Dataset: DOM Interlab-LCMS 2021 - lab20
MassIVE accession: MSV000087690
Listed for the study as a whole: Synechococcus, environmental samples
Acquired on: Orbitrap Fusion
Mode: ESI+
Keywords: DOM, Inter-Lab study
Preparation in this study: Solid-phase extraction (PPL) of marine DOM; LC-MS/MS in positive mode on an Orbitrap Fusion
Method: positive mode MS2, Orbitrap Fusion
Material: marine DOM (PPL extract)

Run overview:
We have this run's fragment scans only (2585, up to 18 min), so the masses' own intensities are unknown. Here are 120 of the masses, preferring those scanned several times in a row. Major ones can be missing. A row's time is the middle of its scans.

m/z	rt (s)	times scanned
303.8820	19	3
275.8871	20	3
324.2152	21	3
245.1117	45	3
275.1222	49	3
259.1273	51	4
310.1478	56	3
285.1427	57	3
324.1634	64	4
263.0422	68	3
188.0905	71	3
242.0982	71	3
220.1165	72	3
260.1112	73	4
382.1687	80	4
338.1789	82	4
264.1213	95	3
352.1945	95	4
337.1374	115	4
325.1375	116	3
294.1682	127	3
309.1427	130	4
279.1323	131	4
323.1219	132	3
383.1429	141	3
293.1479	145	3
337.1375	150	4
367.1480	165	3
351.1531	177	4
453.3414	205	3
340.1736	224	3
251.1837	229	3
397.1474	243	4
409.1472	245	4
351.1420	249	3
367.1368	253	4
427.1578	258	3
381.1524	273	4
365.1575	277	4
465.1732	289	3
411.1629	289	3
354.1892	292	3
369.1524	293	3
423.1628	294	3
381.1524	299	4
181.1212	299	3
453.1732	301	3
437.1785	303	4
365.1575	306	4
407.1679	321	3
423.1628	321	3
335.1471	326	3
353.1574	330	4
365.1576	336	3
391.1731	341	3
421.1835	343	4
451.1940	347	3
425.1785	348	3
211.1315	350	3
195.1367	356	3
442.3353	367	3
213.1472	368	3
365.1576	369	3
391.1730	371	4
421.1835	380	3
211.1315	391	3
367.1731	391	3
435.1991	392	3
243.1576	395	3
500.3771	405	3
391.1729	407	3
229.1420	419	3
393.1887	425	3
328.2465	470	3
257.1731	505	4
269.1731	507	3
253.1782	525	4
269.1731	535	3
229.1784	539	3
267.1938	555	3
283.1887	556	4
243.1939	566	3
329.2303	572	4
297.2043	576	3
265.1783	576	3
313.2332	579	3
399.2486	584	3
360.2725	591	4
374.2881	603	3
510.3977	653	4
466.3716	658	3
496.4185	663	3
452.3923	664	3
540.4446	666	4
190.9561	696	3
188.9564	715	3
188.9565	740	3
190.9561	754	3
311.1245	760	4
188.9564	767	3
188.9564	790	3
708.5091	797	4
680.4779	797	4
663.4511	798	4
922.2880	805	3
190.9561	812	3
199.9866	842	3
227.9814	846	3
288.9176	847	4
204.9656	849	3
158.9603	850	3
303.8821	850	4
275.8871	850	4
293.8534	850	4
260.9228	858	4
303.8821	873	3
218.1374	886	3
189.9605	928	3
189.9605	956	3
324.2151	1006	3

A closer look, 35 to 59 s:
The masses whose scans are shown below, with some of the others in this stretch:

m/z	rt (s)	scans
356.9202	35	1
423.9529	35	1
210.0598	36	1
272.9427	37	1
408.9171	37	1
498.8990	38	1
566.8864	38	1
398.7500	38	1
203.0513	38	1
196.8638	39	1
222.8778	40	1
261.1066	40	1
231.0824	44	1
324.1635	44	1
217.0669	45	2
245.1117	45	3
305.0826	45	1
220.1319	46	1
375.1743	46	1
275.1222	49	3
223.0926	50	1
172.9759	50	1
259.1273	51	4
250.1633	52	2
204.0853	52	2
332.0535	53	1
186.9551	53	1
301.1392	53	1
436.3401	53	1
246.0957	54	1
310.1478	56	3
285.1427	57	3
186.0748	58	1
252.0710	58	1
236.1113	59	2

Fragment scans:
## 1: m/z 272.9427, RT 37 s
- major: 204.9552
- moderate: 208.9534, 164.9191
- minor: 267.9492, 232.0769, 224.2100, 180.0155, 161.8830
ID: Reads as inorganic or metal-containing ion. Confidence 0.80.

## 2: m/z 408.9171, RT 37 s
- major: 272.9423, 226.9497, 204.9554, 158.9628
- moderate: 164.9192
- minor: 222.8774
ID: Reads as inorganic or metal-containing ion. Confidence 0.80.

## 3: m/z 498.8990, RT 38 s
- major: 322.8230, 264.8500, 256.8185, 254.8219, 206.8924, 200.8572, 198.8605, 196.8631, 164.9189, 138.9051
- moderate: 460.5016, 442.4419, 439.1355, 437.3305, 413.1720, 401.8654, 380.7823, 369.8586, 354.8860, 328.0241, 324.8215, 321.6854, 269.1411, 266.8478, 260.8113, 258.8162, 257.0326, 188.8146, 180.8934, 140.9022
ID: Reads as salt cluster ion. Confidence 0.80.

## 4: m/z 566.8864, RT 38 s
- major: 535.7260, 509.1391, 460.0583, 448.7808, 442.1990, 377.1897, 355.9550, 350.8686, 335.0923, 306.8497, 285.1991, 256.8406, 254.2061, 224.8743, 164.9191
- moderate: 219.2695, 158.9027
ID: Reads as salt cluster ion. A better scan would help confirm this. Confidence 0.75.

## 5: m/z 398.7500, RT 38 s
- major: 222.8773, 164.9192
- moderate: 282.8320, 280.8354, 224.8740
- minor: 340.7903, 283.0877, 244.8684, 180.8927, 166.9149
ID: Reads as inorganic or metal-containing ion. Confidence 0.80.

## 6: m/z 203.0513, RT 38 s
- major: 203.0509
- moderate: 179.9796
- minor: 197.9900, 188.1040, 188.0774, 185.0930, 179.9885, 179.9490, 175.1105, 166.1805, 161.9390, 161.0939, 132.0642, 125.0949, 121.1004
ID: Unassigned.

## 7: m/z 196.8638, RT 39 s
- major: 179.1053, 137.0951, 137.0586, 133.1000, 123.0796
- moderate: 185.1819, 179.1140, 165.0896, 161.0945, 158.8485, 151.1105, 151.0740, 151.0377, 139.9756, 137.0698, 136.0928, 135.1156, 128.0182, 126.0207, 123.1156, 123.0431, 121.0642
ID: No annotation.

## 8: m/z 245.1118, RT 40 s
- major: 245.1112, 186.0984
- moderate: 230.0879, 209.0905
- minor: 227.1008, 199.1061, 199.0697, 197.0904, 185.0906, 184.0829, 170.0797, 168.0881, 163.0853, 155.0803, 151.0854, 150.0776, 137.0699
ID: [M+H]+ of C10H16N2O5, probably Palythine, COC1=C(NCC(=O)O)CC(O)(CO)CC1=N. Confidence 0.79. Class: Carboxylic acids and derivatives.
Structure candidates for C10H16N2O5 [M+H]+, most likely first:
Palythine, COC1=C(NCC(=O)O)CC(O)(CO)CC1=N 79%
none of these 21%
Peak formulas, by exact mass:
245.1112: C10H17N2O5+ (precursor)
230.0879: C9H14N2O5+•
227.1008: C10H15N2O4+ (loss of H2O)
209.0905: C10H13N2O3+ (loss of 2 H2O)
199.1061: C9H15N2O3+ (loss of CH2O2)
197.0904: C9H13N2O3+ (loss of CH4O2)
184.0829: C8H12N2O3+•
163.0853: C9H11N2O+
151.0854: C8H11N2O+ (loss of C2H6O4)
137.0699: C7H9N2O+

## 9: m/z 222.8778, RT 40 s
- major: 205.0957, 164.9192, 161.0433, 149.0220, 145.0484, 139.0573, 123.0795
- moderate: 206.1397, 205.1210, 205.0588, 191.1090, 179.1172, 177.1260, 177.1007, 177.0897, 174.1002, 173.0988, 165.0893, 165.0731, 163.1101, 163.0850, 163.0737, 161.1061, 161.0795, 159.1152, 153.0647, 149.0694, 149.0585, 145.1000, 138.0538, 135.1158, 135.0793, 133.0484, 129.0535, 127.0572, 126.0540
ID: No annotation.

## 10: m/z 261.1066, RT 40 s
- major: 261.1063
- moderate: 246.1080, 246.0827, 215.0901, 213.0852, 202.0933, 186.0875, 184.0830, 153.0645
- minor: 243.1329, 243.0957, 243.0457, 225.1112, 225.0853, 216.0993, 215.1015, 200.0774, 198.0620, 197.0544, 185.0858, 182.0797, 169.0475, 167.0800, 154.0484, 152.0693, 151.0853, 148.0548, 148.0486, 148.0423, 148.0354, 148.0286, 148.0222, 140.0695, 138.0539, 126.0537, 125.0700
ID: Ion C10H17N2O6+, likely [M+H]+ of C10H16N2O6; structure open. Confidence 0.95. Class: Carboxylic acids and derivatives.
Peak formulas, by exact mass:
261.1063: C10H17N2O6+ (precursor)
246.0827: C9H14N2O6+•
243.0957: C10H15N2O5+ (loss of H2O)
225.0853: C10H13N2O4+ (loss of 2 H2O)
215.1015: C9H15N2O4+ (loss of CH2O2)
213.0852: C9H13N2O4+ (loss of CH4O2)
200.0774: C8H12N2O4+•
197.0544: C8H9N2O4+
184.0830: C8H12N2O3+•
182.0797: C9H12NO3+ (loss of CH5NO3)
169.0475: C8H9O4+ (loss of C2H8N2O2)
167.0800: C8H11N2O2+ (loss of C2H6O4)
154.0484: C7H8NO3+
153.0645: C7H9N2O2+
152.0693: C8H10NO2+
151.0853: C8H11N2O+
148.0222: C4H6NO5+
140.0695: C7H10NO2+
138.0539: C7H8NO2+
126.0537: C6H8NO2+
125.0700: C6H9N2O+

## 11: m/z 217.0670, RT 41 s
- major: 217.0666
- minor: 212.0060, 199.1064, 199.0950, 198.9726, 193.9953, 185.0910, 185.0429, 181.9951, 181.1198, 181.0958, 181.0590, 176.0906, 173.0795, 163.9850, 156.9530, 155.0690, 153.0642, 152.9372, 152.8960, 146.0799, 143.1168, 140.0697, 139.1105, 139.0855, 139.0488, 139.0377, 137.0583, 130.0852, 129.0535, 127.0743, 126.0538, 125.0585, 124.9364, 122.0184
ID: Best ion formula, uncertain: C7H14NaO6+. The call may need more than this one scan.

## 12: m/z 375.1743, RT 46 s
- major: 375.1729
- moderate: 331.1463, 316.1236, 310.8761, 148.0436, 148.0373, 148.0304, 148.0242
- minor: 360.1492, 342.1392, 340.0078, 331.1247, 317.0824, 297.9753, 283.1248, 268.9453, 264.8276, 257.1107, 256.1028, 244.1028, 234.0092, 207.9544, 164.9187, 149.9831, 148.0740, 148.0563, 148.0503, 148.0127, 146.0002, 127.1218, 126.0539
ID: Fragments with one fitting formula: 127.1218 C7H15N2+, 126.0539 C6H8NO2+.

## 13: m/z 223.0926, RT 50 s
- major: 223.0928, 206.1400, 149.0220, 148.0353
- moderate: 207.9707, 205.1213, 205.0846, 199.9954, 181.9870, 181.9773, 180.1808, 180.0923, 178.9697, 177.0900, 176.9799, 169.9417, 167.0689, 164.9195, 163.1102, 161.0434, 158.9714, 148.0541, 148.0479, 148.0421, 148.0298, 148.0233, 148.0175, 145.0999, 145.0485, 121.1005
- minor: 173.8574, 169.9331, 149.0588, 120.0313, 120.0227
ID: The ion is C10H16NaO4+. Another ion of the same compound would help confirm this.

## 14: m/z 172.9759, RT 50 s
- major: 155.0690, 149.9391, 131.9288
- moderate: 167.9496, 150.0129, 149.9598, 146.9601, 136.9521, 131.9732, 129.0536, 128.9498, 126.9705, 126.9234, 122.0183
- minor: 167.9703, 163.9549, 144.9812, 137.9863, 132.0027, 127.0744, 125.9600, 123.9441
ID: Reads as inorganic or metal-containing ion. Confidence 0.80.

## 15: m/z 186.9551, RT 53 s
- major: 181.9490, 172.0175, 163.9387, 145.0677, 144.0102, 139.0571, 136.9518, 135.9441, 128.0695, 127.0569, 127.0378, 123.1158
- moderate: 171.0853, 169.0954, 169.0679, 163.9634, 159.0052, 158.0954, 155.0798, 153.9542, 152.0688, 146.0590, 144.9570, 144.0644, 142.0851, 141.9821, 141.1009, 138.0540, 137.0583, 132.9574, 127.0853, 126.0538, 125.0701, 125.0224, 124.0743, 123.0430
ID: Reads as inorganic or metal-containing ion. A better scan would help confirm this. Confidence 0.78.

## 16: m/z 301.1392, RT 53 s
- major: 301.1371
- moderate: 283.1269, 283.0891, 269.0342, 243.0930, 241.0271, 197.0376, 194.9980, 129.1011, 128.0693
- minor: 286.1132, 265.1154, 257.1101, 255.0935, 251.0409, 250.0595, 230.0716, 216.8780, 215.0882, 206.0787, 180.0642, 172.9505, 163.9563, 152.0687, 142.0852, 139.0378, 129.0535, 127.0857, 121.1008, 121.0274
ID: Fragments with one fitting formula: 142.0852 C7H12NO2+, 139.0378 C7H7O3+, 129.1011 C6H13N2O+, 129.0535 C6H9O3+, 128.0693 C6H10NO2+, 127.0857 C6H11N2O+.

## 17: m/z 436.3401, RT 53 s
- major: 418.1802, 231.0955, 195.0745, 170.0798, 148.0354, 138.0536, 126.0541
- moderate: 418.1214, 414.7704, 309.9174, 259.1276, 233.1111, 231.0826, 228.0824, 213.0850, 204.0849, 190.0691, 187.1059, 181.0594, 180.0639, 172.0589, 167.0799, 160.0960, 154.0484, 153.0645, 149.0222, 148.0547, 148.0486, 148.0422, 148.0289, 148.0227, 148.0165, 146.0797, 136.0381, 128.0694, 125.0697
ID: Fragments with one fitting formula: 172.0589 C7H10NO4+, 170.0798 C8H12NO3+, 167.0799 C8H11N2O2+, 160.0960 C7H14NO3+, 154.0484 C7H8NO3+, 153.0645 C7H9N2O2+, 146.0797 C6H12NO3+, 138.0536 C7H8NO2+, 128.0694 C6H10NO2+, 126.0541 C6H8NO2+, 125.0697 C6H9N2O+.

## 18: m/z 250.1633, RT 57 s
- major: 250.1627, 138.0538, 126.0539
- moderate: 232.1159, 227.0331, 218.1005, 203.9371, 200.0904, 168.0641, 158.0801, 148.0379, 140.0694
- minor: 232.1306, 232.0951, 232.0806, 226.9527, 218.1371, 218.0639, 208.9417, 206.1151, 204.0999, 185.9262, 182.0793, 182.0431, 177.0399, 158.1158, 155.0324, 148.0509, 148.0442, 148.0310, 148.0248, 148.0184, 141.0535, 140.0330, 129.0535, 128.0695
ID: Best ion formula, uncertain: C11H24NO5+. The call may need more than this one scan.

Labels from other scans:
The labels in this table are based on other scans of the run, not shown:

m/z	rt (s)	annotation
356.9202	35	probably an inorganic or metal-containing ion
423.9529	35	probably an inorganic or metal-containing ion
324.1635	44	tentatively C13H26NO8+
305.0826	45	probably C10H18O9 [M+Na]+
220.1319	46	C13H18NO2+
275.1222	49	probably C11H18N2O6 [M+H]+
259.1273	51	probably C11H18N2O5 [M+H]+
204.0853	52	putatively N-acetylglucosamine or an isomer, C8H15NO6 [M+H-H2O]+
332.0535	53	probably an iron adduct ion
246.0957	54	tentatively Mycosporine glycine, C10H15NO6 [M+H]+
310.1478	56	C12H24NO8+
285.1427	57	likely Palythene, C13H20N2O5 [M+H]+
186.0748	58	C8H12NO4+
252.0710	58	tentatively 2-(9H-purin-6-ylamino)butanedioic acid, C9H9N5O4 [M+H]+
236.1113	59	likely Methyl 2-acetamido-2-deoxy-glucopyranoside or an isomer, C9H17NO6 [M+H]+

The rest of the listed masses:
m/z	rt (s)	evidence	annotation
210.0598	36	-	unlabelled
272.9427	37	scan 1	probably an inorganic or metal-containing ion
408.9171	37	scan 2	probably an inorganic or metal-containing ion
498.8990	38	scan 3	probably a salt cluster ion
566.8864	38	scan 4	probably a salt cluster ion
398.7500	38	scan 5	probably an inorganic or metal-containing ion
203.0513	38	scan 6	unlabelled
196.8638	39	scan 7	unlabelled
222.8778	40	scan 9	unlabelled
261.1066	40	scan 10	probably C10H16N2O6 [M+H]+
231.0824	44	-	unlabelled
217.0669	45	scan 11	tentatively C7H14NaO6+
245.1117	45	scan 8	likely Palythine, C10H16N2O5 [M+H]+
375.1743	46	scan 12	unlabelled
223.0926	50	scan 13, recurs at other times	probably C10H16NaO4+ (perhaps background, or a peak's tail)
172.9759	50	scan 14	probably an inorganic or metal-containing ion
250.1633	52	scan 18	tentatively C11H24NO5+
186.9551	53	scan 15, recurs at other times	probably an inorganic or metal-containing ion (perhaps background, or a peak's tail)
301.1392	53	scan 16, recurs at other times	unlabelled (perhaps background, or a peak's tail)
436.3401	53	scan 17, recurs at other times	unlabelled (perhaps background, or a peak's tail)